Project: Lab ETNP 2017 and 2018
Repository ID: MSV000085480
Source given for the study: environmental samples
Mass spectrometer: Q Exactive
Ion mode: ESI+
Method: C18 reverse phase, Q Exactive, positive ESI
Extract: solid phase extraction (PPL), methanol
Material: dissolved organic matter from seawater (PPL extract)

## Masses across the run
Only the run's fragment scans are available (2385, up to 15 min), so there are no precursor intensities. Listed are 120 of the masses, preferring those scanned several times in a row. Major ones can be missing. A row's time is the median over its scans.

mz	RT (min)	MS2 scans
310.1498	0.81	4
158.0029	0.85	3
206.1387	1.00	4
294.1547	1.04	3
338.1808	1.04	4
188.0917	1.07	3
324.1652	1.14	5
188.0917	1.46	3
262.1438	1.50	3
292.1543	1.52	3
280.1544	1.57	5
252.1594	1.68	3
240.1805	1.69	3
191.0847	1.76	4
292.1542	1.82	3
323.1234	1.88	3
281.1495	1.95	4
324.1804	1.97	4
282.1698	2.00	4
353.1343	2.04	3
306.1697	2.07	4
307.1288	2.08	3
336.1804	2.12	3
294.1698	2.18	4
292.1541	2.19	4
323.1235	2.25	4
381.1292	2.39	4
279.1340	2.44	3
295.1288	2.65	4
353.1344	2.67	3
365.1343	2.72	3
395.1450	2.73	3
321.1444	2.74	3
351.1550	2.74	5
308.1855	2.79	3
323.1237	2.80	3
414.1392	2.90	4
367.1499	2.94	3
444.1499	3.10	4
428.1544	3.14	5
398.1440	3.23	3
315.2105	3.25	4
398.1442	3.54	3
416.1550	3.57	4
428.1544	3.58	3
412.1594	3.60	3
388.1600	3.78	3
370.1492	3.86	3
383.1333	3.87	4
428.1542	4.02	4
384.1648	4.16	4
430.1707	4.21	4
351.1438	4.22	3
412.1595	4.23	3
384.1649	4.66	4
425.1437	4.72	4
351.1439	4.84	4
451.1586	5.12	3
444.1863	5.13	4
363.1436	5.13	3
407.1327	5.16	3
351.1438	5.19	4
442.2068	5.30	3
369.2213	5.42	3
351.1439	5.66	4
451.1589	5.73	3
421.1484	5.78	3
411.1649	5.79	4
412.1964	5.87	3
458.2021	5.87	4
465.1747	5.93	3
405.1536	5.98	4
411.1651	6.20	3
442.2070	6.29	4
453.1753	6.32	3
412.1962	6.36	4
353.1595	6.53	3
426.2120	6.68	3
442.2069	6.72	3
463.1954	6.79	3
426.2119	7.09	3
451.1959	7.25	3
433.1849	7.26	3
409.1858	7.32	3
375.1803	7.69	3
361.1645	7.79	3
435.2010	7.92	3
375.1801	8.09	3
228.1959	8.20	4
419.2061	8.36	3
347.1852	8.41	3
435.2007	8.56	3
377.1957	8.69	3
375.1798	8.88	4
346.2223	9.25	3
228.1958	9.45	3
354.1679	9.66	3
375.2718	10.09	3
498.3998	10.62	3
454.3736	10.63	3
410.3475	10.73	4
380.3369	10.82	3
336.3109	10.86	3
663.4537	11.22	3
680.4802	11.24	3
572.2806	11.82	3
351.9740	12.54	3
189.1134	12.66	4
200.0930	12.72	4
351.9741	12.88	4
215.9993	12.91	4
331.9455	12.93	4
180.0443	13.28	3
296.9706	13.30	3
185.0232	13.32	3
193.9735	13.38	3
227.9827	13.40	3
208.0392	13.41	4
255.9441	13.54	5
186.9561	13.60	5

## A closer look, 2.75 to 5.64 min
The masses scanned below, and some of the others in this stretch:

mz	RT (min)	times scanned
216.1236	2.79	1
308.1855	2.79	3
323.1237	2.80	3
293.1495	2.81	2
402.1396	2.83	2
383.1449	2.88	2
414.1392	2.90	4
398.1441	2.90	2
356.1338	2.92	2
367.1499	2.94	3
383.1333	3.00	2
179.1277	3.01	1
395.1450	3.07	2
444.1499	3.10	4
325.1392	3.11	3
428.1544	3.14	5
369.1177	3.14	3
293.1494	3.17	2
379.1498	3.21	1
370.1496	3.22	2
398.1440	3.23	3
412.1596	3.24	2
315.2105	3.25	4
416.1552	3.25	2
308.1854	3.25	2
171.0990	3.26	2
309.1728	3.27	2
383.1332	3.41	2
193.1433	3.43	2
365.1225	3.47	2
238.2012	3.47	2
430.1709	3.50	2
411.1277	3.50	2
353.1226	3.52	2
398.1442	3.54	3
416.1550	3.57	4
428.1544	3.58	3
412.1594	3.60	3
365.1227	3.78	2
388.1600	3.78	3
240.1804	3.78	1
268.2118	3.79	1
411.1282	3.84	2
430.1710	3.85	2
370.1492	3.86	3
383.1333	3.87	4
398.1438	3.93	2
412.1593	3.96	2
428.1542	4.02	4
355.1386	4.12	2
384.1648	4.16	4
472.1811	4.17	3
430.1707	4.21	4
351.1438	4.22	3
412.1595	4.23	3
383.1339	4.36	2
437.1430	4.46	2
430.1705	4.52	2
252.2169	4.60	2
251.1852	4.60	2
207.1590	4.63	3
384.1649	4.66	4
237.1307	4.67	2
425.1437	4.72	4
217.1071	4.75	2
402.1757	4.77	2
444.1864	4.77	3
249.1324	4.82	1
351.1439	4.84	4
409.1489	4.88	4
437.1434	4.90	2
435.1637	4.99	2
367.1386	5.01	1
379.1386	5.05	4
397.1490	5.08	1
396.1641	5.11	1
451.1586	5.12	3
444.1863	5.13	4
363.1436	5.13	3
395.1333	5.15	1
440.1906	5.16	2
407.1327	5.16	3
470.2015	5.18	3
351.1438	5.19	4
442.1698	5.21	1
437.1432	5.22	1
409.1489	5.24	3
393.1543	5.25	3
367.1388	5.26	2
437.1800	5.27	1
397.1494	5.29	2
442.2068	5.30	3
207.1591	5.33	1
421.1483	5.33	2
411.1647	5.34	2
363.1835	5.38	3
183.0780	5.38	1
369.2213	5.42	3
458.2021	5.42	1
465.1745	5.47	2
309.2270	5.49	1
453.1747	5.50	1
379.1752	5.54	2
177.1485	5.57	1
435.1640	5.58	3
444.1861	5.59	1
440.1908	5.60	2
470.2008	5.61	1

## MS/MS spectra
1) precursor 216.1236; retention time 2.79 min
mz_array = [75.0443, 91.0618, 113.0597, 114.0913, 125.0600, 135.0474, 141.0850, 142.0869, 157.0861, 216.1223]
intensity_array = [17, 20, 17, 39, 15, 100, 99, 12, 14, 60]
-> Tentative composition C10H18NO4+. This scan alone may not settle the call.

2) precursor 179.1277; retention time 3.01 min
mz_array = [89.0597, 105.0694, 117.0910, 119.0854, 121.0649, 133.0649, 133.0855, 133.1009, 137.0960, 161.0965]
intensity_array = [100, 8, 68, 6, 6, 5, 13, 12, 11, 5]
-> [M+H]+ of C8H18O4; a weak lead is 2-[2-(2-Ethoxyethoxy)ethoxy]ethanol, CCOCCOCCOCCO or something close to it. Estimated probability 0.56.
Candidates for C8H18O4 [M+H]+, with the chance of each: 2-[2-(2-Ethoxyethoxy)ethoxy]ethanol, CCOCCOCCOCCO 27%; not listed 73%
Peaks: m/z 89.0597 C4H9O2+ (loss of C4H10O2); m/z 117.0910 C6H13O2+ (loss of C2H6O2); m/z 133.0855 C6H13O3+ (loss of C2H6O)

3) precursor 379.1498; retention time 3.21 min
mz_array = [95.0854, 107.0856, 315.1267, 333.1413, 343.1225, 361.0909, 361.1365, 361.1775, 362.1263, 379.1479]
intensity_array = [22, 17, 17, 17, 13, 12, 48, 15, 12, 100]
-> Tentative composition C18H23N2O7+. This scan alone may not settle the call.

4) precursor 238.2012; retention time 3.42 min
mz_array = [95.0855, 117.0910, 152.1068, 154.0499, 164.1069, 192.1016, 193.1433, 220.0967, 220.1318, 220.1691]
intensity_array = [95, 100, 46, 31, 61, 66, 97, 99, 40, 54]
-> Tentative composition C11H28NO4+. This scan alone may not settle the call.

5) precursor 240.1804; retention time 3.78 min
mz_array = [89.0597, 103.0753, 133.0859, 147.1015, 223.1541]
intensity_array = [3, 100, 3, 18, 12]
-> Likely Tetraglyme, COCCOCCOCCOCCOC (C10H22O5, [M+NH4]+). Estimated probability 0.87.
Candidates for C10H22O5 [M+NH4]+, with the chance of each: Tetraglyme, COCCOCCOCCOCCOC 87%; not listed 13%
Peaks: m/z 103.0753 C5H11O2+ (piece *CCOCCOC); m/z 147.1015 C7H15O3+ (piece *CCOCCOCCOC); m/z 223.1541 C10H23O5+ (loss of NH3)

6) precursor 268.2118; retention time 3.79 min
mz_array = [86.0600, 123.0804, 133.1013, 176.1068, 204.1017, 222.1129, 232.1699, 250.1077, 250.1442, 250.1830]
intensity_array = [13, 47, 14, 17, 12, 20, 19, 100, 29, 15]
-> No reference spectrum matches. No formula scored well.

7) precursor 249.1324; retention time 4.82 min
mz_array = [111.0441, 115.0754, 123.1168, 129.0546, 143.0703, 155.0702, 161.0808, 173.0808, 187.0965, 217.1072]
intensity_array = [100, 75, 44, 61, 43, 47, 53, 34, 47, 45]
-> Likely formula C11H20O6 ([M+H]+, ion C11H21O6+). Estimated probability 0.98.
Candidates for C11H20O6 [M+H]+, with the chance of each: 6-O-[2-(2-hydroxyethoxy)ethyl] 1-O-methyl hexanedioate, COC(=O)CCCCC(=O)OCCOCCO (in silico) 13%; O=C(O)CCCCCC(=O)OCCOCCO (in silico) 4%; not listed 83%
Peaks: m/z 111.0441 C6H7O2+; m/z 115.0754 C6H11O2+ (loss of C5H10O4); m/z 123.1168 C9H15+ (loss of C2H6O6); m/z 129.0546 C6H9O3+ (loss of C5H12O3); m/z 143.0703 C7H11O3+ (loss of C4H10O3); m/z 155.0702 C8H11O3+; m/z 161.0808 C7H13O4+ (loss of C4H8O2); m/z 173.0808 C8H13O4+ (loss of C3H8O2); m/z 187.0965 C9H15O4+ (loss of C2H6O2); m/z 217.1072 C10H17O5+ (loss of CH4O)

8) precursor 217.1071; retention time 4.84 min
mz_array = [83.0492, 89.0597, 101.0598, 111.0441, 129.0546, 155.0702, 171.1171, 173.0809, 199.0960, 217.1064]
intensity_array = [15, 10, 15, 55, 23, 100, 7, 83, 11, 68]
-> Ion formula C10H17O5+; adduct and structure open. Possibly formed in the source. Estimated probability 0.99.
Peaks: m/z 83.0492 C5H7O+ (loss of C5H10O4); m/z 89.0597 C4H9O2+ (loss of C6H8O3); m/z 101.0598 C5H9O2+ (loss of C5H8O3); m/z 111.0441 C6H7O2+ (loss of C4H10O3); m/z 129.0546 C6H9O3+ (loss of C4H8O2); m/z 155.0702 C8H11O3+ (loss of C2H6O2); m/z 173.0809 C8H13O4+ (loss of C2H4O); m/z 199.0960 C10H15O4+ (loss of H2O); m/z 217.1064 C10H17O5+ (precursor)

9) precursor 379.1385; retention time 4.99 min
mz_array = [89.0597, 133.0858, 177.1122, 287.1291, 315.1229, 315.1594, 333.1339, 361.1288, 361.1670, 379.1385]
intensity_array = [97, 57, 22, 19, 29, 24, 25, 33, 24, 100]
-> Ion formula C19H23O8+; adduct and structure open. Estimated probability 1.00.
Peaks: m/z 89.0597 C4H9O2+; m/z 133.0858 C6H13O3+; m/z 177.1122 C8H17O4+; m/z 315.1229 C18H19O5+ (loss of CH2O2 + H2O); m/z 333.1339 C18H21O6+ (loss of CH2O2); m/z 361.1288 C19H21O7+ (loss of H2O); m/z 379.1385 C19H23O8+ (precursor)

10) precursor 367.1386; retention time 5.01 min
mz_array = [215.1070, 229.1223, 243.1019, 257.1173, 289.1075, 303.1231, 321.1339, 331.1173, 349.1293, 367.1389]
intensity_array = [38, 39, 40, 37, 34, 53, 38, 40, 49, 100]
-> Ion formula C18H23O8+; adduct and structure open. Estimated probability 1.00.
Peaks: m/z 215.1070 C14H15O2+ (loss of C4H8O6); m/z 229.1223 C15H17O2+ (loss of C3H6O6); m/z 243.1019 C15H15O3+ (loss of C3H8O5); m/z 257.1173 C16H17O3+ (loss of C2H6O5); m/z 289.1075 C16H17O5+ (loss of C2H6O3); m/z 303.1231 C17H19O5+ (loss of CH2O2 + H2O); m/z 321.1339 C17H21O6+ (loss of CH2O2); m/z 331.1173 C18H19O6+ (loss of 2 H2O); m/z 349.1293 C18H21O7+ (loss of H2O); m/z 367.1389 C18H23O8+ (precursor)

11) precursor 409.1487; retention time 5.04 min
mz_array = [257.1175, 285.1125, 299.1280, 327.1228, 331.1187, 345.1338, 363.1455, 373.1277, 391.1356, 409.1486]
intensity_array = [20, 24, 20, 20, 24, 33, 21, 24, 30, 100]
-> Likely formula C20H24O9 ([M+H]+, ion C20H25O9+). Estimated probability 0.91.
Peaks: m/z 257.1175 C16H17O3+ (loss of C4H8O6); m/z 285.1125 C17H17O4+ (loss of C3H8O5); m/z 299.1280 C18H19O4+ (loss of C2H6O5); m/z 327.1228 C19H19O5+; m/z 331.1187 C18H19O6+ (loss of C2H6O3); m/z 345.1338 C19H21O6+ (loss of CH2O2 + H2O); m/z 373.1277 C20H21O7+ (loss of 2 H2O); m/z 409.1486 C20H25O9+ (precursor)

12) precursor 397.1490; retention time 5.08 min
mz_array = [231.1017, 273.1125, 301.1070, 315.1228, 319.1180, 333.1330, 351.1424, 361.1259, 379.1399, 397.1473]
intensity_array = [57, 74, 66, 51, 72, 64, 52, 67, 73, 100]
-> Ion formula C19H25O9+; adduct and structure open. Estimated probability 0.95.
Peaks: m/z 231.1017 C14H15O3+ (loss of C5H10O6); m/z 273.1125 C16H17O4+ (loss of C3H8O5); m/z 301.1070 C17H17O5+; m/z 315.1228 C18H19O5+; m/z 319.1180 C17H19O6+ (loss of C2H6O3); m/z 333.1330 C18H21O6+ (loss of CH2O2 + H2O); m/z 379.1399 C19H23O8+ (loss of H2O); m/z 397.1473 C19H25O9+ (precursor)

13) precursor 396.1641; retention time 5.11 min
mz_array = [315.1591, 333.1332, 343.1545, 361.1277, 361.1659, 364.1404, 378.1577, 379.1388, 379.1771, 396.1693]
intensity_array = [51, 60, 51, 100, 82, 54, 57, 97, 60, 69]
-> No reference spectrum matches. No formula scored well. Losses from the precursor: NH3 to 379.1388, H2O + NH3 to 361.1277.

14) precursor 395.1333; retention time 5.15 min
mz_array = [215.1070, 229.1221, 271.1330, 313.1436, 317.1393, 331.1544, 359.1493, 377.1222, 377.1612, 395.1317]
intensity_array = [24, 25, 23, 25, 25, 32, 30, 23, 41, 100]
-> Likely formula C19H22O9 ([M+H]+, ion C19H23O9+). Estimated probability 0.92.
Peaks: m/z 215.1070 C14H15O2+ (loss of C5H8O7); m/z 229.1221 C15H17O2+ (loss of C4H6O7); m/z 271.1330 C17H19O3+ (loss of C2H4O6); m/z 317.1393 C18H21O5+ (loss of CH2O4); m/z 377.1222 C19H21O8+ (loss of H2O); m/z 395.1317 C19H23O9+ (precursor)

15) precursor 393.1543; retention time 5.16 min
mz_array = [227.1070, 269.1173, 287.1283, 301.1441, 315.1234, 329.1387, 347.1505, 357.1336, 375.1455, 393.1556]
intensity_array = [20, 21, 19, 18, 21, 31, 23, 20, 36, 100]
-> Likely formula C20H24O8 ([M+H]+, ion C20H25O8+). Estimated probability 0.89.
Peaks: m/z 227.1070 C15H15O2+ (loss of C5H10O6); m/z 269.1173 C17H17O3+ (loss of C3H8O5); m/z 287.1283 C17H19O4+ (loss of C3H6O4); m/z 301.1441 C18H21O4+ (loss of C2H4O4); m/z 315.1234 C18H19O5+ (loss of C2H6O3); m/z 329.1387 C19H21O5+ (loss of CH2O2 + H2O); m/z 357.1336 C20H21O6+ (loss of 2 H2O); m/z 393.1556 C20H25O8+ (precursor)

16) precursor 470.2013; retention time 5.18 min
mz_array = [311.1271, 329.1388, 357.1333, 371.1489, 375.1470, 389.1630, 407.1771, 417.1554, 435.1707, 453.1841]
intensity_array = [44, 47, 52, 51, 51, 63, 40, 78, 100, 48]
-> Ion formula C22H32NO10+; adduct and structure open. This scan alone may not settle the call.

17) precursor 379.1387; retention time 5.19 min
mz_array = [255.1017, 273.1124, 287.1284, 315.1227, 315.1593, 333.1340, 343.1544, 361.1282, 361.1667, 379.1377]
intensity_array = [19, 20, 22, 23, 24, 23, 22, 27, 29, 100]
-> Ion formula C19H23O8+; adduct and structure open. Estimated probability 0.98.
Peaks: m/z 255.1017 C16H15O3+ (loss of C3H8O5); m/z 273.1124 C16H17O4+ (loss of C3H6O4); m/z 287.1284 C17H19O4+ (loss of C2H4O4); m/z 315.1227 C18H19O5+ (loss of CH2O2 + H2O); m/z 333.1340 C18H21O6+ (loss of CH2O2); m/z 361.1282 C19H21O7+ (loss of H2O); m/z 379.1377 C19H23O8+ (precursor)

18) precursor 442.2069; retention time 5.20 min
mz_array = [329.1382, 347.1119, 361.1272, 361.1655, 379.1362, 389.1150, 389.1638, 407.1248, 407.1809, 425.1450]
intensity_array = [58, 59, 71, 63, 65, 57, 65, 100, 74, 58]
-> Likely formula C21H28O9 ([M+NH4]+, ion C21H32NO9+).

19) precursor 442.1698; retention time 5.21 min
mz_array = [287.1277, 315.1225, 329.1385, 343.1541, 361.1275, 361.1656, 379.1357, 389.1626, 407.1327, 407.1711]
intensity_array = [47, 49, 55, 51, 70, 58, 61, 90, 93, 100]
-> Ion formula C20H28NO10+; adduct and structure open. Estimated probability 0.99.
Peaks: m/z 287.1277 C17H19O4+ (loss of C3H9NO6); m/z 315.1225 C18H19O5+; m/z 329.1385 C19H21O5+; m/z 361.1275 C19H21O7+; m/z 407.1327 C20H23O9+ (loss of H2O + NH3)

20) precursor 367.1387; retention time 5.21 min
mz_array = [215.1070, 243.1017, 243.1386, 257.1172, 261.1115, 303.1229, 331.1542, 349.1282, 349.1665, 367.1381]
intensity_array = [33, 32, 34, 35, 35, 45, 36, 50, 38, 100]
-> Likely formula C18H22O8 ([M+H]+, ion C18H23O8+). Estimated probability 0.86.
Peaks: m/z 215.1070 C14H15O2+ (loss of C4H8O6); m/z 243.1017 C15H15O3+ (loss of C3H8O5); m/z 243.1386 C16H19O2+ (loss of C2H4O6); m/z 257.1172 C16H17O3+ (loss of C2H6O5); m/z 261.1115 C15H17O4+ (loss of C3H6O4); m/z 303.1229 C17H19O5+ (loss of CH2O2 + H2O); m/z 349.1282 C18H21O7+ (loss of H2O); m/z 367.1381 C18H23O8+ (precursor)

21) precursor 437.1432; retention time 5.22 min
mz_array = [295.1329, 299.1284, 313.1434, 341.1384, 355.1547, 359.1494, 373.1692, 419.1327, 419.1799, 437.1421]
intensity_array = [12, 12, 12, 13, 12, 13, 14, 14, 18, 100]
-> Likely formula C21H24O10 ([M+H]+, ion C21H25O10+). This scan alone may not settle the call. Estimated probability 0.84.
Peaks: m/z 295.1329 C19H19O3+ (loss of C2H6O7); m/z 299.1284 C18H19O4+ (loss of C3H6O6); m/z 313.1434 C19H21O4+ (loss of C2H4O6); m/z 341.1384 C20H21O5+ (loss of CH4O5); m/z 359.1494 C20H23O6+ (loss of CH2O4); m/z 419.1327 C21H23O9+ (loss of H2O); m/z 437.1421 C21H25O10+ (precursor)

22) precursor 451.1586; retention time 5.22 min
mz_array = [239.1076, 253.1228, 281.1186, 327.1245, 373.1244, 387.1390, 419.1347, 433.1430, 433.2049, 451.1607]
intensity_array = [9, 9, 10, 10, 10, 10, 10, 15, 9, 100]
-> Ion formula C22H27O10+; adduct and structure open. This scan alone may not settle the call.

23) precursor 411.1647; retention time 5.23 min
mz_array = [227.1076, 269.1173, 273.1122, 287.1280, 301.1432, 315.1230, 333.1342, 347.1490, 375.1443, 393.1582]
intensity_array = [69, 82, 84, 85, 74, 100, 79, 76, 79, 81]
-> Likely formula C20H26O9 ([M+H]+, ion C20H27O9+). Estimated probability 0.94.
Peaks: m/z 227.1076 C15H15O2+ (loss of C5H12O7); m/z 269.1173 C17H17O3+; m/z 273.1122 C16H17O4+ (loss of C4H10O5); m/z 287.1280 C17H19O4+ (loss of C3H8O5); m/z 301.1432 C18H21O4+ (loss of C2H6O5); m/z 315.1230 C18H19O5+; m/z 333.1342 C18H21O6+ (loss of C2H6O3); m/z 347.1490 C19H23O6+ (loss of CH2O2 + H2O); m/z 375.1443 C20H23O7+ (loss of 2 H2O)

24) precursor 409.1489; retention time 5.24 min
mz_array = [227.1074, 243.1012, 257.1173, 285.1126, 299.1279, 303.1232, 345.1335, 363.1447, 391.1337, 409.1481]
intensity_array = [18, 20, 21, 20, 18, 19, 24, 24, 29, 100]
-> Ion formula C20H25O9+; adduct and structure open. Estimated probability 0.99.
Peaks: m/z 227.1074 C15H15O2+ (loss of C5H10O7); m/z 243.1012 C15H15O3+ (loss of C5H10O6); m/z 257.1173 C16H17O3+ (loss of C4H8O6); m/z 285.1126 C17H17O4+ (loss of C3H8O5); m/z 299.1279 C18H19O4+ (loss of C2H6O5); m/z 303.1232 C17H19O5+ (loss of C3H6O4); m/z 345.1335 C19H21O6+ (loss of CH2O2 + H2O); m/z 363.1447 C19H23O7+ (loss of CH2O2); m/z 409.1481 C20H25O9+ (precursor)

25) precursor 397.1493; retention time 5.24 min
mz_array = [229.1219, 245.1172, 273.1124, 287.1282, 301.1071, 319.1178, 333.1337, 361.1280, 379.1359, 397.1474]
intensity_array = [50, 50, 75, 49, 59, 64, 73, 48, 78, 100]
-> Likely formula C19H24O9 ([M+H]+, ion C19H25O9+). Estimated probability 0.95.
Peaks: m/z 229.1219 C15H17O2+ (loss of C4H8O7); m/z 245.1172 C15H17O3+ (loss of C4H8O6); m/z 273.1124 C16H17O4+ (loss of C3H8O5); m/z 287.1282 C17H19O4+ (loss of C2H6O5); m/z 301.1071 C17H17O5+; m/z 319.1178 C17H19O6+ (loss of C2H6O3); m/z 333.1337 C18H21O6+ (loss of CH2O2 + H2O); m/z 361.1280 C19H21O7+ (loss of 2 H2O); m/z 397.1474 C19H25O9+ (precursor)

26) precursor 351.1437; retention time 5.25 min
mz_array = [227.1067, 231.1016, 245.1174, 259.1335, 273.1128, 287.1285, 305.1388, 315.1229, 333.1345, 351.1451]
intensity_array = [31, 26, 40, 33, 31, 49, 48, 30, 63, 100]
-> Likely formula C18H22O7 ([M+H]+, ion C18H23O7+). Estimated probability 0.89.
Peaks: m/z 227.1067 C15H15O2+ (loss of C3H8O5); m/z 231.1016 C14H15O3+ (loss of C4H8O4); m/z 245.1174 C15H17O3+ (loss of C3H6O4); m/z 259.1335 C16H19O3+ (loss of C2H4O4); m/z 273.1128 C16H17O4+ (loss of C2H6O3); m/z 287.1285 C17H19O4+ (loss of CH2O2 + H2O); m/z 305.1388 C17H21O5+ (loss of CH2O2); m/z 315.1229 C18H19O5+ (loss of 2 H2O); m/z 351.1451 C18H23O7+ (precursor)

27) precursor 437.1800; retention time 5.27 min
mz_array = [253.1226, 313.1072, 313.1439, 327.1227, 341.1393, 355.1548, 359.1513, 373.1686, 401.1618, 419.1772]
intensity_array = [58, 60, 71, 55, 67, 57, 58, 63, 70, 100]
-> Likely formula C22H28O9 ([M+H]+, ion C22H29O9+). Estimated probability 0.86.
Peaks: m/z 253.1226 C17H17O2+ (loss of C5H12O7); m/z 313.1439 C19H21O4+ (loss of C3H8O5); m/z 327.1227 C19H19O5+; m/z 341.1393 C20H21O5+; m/z 355.1548 C21H23O5+

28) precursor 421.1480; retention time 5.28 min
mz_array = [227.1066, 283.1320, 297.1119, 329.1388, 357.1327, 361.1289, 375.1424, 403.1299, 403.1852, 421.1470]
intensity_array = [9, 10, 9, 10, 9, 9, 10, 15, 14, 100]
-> Tentative composition C19H26NaO9+. Another ion of the same compound would help confirm this. Estimated probability 0.78.
Peaks: m/z 227.1066 C15H15O2+; m/z 283.1320 C18H19O3+; m/z 297.1119 C18H17O4+; m/z 329.1388 C19H21O5+; m/z 361.1289 C19H21O7+; m/z 375.1424 C18H24NaO7+ (loss of CH2O2); m/z 421.1470 C19H26NaO9+ (precursor)

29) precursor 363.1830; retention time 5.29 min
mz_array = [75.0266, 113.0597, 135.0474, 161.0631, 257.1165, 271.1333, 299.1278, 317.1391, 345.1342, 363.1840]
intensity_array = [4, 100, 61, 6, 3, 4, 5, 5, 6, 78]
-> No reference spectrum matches. Candidate ion formulas, none certain: C17H31O6S+ 0.10. Small ions: 113.0597 C6H9O2+.

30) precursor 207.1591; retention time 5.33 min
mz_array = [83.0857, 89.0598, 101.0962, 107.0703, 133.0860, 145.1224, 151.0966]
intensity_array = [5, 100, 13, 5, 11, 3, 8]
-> C10H22O4, seen as [M+H]+; assigned to Triethylene glycol monobutyl ether, CCCCOCCOCCOCCO. Estimated probability 0.98.
Candidates for C10H22O4 [M+H]+, with the chance of each: Triethylene glycol monobutyl ether, CCCCOCCOCCOCCO 98%; not listed 2%
Peaks: m/z 83.0857 C6H11+; m/z 89.0598 C4H9O2+ (piece *CCOCCO); m/z 101.0962 C6H13O+ (piece *CCOCCCC); m/z 107.0703 C4H11O3+ (piece *OCCOCCO); m/z 133.0860 C6H13O3+ (piece *CCOCCOCCO); m/z 151.0966 C6H15O4+ (piece *OCCOCCOCCO)

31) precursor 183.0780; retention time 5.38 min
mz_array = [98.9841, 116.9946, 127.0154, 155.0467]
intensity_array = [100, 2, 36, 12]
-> C6H15O4P, seen as [M+H]+; assigned to Triethyl phosphate, CCOP(=O)(OCC)OCC. Estimated probability 0.98. Class: Organic phosphoric acids and derivatives.
Candidates for C6H15O4P [M+H]+, with the chance of each: Triethyl phosphate, CCOP(=O)(OCC)OCC 98%; not listed 2%
Peaks: m/z 98.9841 H4O4P+ (loss of C6H12); m/z 127.0154 C2H8O4P+ (loss of C4H8); m/z 155.0467 C4H12O4P+ (loss of C2H4)

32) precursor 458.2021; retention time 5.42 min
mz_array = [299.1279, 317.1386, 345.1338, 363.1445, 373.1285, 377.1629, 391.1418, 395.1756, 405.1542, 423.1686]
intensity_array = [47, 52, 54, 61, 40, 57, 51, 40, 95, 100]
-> Likely formula C21H28O10 ([M+NH4]+, ion C21H32NO10+).

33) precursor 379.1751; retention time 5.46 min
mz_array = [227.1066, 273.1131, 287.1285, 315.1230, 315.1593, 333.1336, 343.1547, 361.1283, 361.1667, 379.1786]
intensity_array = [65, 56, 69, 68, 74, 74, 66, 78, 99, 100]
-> Likely formula C20H26O7 ([M+H]+, ion C20H27O7+). Estimated probability 0.92.
Peaks: m/z 227.1066 C15H15O2+ (loss of C5H12O5); m/z 273.1131 C16H17O4+ (loss of C4H10O3); m/z 287.1285 C17H19O4+ (loss of C3H8O3); m/z 315.1230 C18H19O5+; m/z 315.1593 C19H23O4+ (loss of CH2O2 + H2O); m/z 333.1336 C18H21O6+ (loss of C2H6O); m/z 343.1547 C20H23O5+ (loss of 2 H2O); m/z 379.1786 C20H27O7+ (precursor)

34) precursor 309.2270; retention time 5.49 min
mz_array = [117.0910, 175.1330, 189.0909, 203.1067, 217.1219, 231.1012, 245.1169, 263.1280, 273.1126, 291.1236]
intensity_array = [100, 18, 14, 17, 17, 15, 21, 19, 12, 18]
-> Likely formula C15H32O6 ([M+H]+, ion C15H33O6+).

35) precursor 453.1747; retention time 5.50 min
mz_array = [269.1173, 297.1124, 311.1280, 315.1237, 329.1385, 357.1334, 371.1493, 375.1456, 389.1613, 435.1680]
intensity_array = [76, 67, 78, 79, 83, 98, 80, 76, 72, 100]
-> Likely formula C22H28O10 ([M+H]+, ion C22H29O10+). This scan alone may not settle the call. Estimated probability 0.80.
Peaks: m/z 269.1173 C17H17O3+ (loss of C5H12O7); m/z 311.1280 C19H19O4+; m/z 315.1237 C18H19O5+ (loss of C4H10O5); m/z 329.1385 C19H21O5+ (loss of C3H8O5); m/z 357.1334 C20H21O6+; m/z 371.1493 C21H23O6+

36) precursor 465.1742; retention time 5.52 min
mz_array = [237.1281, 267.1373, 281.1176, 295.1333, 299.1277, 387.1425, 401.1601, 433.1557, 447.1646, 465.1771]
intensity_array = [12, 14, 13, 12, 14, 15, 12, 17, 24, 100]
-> Tentative composition C23H29O10+. This scan alone may not settle the call. Estimated probability 0.83.
Peaks: m/z 237.1281 C17H17O+; m/z 267.1373 C18H19O2+ (loss of C5H10O8); m/z 281.1176 C18H17O3+ (loss of C5H12O7); m/z 295.1333 C19H19O3+ (loss of C4H10O7); m/z 299.1277 C18H19O4+ (loss of C5H10O6); m/z 401.1601 C22H25O7+ (loss of CH2O2 + H2O); m/z 447.1646 C23H27O9+ (loss of H2O); m/z 465.1771 C23H29O10+ (precursor)

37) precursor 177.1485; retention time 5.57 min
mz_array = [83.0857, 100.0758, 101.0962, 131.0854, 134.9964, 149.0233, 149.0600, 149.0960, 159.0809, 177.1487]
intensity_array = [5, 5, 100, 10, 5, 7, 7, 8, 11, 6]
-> Likely formula C9H20O3 ([M+H]+, ion C9H21O3+). Estimated probability 0.98.
Candidates for C9H20O3 [M+H]+, with the chance of each: 1-(1-propoxypropan-2-yloxy)propan-2-ol, CCCOCC(C)OCC(C)O 13%; not listed 87%
Peaks: m/z 83.0857 C6H11+; m/z 101.0962 C6H13O+ (loss of C3H8O2); m/z 177.1487 C9H21O3+ (precursor)

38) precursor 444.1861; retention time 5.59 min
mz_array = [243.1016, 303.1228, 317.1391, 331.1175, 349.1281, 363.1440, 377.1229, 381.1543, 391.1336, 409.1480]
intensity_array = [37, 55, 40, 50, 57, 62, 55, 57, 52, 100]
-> Ion formula C20H30NO10+; adduct and structure open. Estimated probability 1.00.
Peaks: m/z 243.1016 C15H15O3+; m/z 303.1228 C17H19O5+; m/z 317.1391 C18H21O5+; m/z 331.1175 C18H19O6+; m/z 349.1281 C18H21O7+; m/z 363.1440 C19H23O7+; m/z 377.1229 C19H21O8+; m/z 381.1543 C19H25O8+ (loss of CH5NO2)

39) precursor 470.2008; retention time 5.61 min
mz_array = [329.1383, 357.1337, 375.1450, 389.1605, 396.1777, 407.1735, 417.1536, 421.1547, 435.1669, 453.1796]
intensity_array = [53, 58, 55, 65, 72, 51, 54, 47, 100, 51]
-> Likely formula C22H28O10 ([M+NH4]+, ion C22H32NO10+). Estimated probability 0.94.
Peaks: m/z 329.1383 C19H21O5+; m/z 357.1337 C20H21O6+; m/z 375.1450 C20H23O7+; m/z 389.1605 C21H25O7+; m/z 396.1777 C20H28O8+•; m/z 417.1536 C22H25O8+ (loss of 2 H2O + NH3)

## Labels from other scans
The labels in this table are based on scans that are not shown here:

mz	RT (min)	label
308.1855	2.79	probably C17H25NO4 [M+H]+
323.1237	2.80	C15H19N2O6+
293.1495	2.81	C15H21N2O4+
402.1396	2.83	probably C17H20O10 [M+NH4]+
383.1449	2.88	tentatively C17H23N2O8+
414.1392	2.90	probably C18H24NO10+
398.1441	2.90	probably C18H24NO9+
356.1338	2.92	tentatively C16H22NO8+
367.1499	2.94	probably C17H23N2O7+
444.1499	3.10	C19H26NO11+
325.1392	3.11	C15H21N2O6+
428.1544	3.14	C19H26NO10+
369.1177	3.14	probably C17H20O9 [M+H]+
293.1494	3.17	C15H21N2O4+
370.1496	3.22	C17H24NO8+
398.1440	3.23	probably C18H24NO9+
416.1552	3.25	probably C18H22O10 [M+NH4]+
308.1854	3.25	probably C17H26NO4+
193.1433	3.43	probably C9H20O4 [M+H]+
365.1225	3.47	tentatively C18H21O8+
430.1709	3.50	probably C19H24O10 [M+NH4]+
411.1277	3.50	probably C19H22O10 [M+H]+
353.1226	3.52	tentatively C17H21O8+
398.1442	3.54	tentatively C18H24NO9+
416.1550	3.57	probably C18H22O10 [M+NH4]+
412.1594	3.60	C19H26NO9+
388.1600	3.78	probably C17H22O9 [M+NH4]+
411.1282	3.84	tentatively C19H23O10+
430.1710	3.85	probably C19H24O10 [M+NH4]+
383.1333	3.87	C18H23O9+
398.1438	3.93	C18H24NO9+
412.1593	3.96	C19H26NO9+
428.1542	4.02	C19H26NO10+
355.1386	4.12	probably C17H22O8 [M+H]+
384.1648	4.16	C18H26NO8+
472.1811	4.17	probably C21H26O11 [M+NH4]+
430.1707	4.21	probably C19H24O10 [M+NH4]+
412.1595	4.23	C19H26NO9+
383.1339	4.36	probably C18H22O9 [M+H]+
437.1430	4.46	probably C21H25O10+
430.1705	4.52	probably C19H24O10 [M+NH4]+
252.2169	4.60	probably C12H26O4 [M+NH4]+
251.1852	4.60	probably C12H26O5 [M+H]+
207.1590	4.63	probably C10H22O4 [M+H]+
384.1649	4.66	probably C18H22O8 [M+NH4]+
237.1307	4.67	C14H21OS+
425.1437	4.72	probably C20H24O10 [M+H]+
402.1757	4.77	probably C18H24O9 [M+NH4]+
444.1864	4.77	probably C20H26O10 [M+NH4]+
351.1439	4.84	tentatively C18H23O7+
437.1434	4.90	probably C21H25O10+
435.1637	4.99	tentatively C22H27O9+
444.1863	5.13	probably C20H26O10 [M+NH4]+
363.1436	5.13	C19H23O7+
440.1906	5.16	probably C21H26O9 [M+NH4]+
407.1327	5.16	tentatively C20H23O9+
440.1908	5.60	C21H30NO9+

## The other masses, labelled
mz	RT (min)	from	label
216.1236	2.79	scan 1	tentatively C10H18NO4+
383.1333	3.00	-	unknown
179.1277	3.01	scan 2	tentatively 2-[2-(2-Ethoxyethoxy)ethoxy]ethanol or an isomer, C8H18O4 [M+H]+, usually a lab contaminant
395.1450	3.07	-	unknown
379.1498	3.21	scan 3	tentatively C18H23N2O7+
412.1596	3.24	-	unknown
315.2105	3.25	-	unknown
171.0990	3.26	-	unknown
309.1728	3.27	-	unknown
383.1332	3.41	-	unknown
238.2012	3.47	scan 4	tentatively C11H28NO4+
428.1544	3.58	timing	probably [M+NH4]+ of the molecule that gives 411.1277 (C19H22O10)
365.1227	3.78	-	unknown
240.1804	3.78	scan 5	likely Tetraglyme, C10H22O5 [M+NH4]+, usually a lab contaminant
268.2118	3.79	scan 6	unknown
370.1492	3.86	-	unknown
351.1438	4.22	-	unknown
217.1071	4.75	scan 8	C10H17O5+
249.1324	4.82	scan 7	probably C11H20O6 [M+H]+
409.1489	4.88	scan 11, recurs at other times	probably C20H24O9 [M+H]+ (perhaps background, or a peak's tail)
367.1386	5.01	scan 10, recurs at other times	C18H23O8+ (perhaps background, or a peak's tail)
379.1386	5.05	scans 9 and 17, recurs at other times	C19H23O8+ (perhaps background, or a peak's tail)
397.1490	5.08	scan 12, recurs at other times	C19H25O9+ (perhaps background, or a peak's tail)
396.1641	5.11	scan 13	unknown
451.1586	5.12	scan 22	probably C22H27O10+
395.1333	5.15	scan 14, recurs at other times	probably C19H22O9 [M+H]+ (perhaps background, or a peak's tail)
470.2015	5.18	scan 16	probably C22H32NO10+
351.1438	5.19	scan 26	probably C18H22O7 [M+H]+
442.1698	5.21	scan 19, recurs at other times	C20H28NO10+ (perhaps background, or a peak's tail)
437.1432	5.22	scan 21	probably C21H24O10 [M+H]+
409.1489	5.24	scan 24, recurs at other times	C20H25O9+ (perhaps background, or a peak's tail)
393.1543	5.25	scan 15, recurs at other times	probably C20H24O8 [M+H]+ (perhaps background, or a peak's tail)
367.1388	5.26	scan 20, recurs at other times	probably C18H22O8 [M+H]+ (perhaps background, or a peak's tail)
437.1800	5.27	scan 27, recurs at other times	probably C22H28O9 [M+H]+ (perhaps background, or a peak's tail)
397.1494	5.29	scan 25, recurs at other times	probably C19H24O9 [M+H]+ (perhaps background, or a peak's tail)
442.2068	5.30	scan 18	probably C21H28O9 [M+NH4]+
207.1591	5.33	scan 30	Triethylene glycol monobutyl ether, C10H22O4 [M+H]+, usually a lab contaminant
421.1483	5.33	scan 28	tentatively C19H26NaO9+
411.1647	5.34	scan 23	probably C20H26O9 [M+H]+
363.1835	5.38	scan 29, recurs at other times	unknown (perhaps background, or a peak's tail)
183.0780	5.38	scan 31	Triethyl phosphate, C6H15O4P [M+H]+, usually a lab contaminant
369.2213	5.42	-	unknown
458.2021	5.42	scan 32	probably C21H28O10 [M+NH4]+
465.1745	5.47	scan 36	tentatively C23H29O10+
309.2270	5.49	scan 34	probably C15H32O6 [M+H]+
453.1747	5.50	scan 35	probably C22H28O10 [M+H]+
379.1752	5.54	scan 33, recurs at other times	probably C20H26O7 [M+H]+ (perhaps background, or a peak's tail)
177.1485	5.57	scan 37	probably C9H20O3 [M+H]+
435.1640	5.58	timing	probably [M+H-H2O]+ of the molecule that gives 453.1747 (C22H28O10)
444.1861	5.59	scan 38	C20H30NO10+
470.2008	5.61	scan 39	probably C22H28O10 [M+NH4]+

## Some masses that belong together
- At 3.50 min, 2 masses probably come from one molecule, C19H22O10: 411.1277 [M+H]+ and 428.1544 [M+NH4]+.
- At 5.50 min, 2 masses probably come from one molecule, C22H28O10: 453.1747 [M+H]+ and 435.1640 [M+H-H2O]+.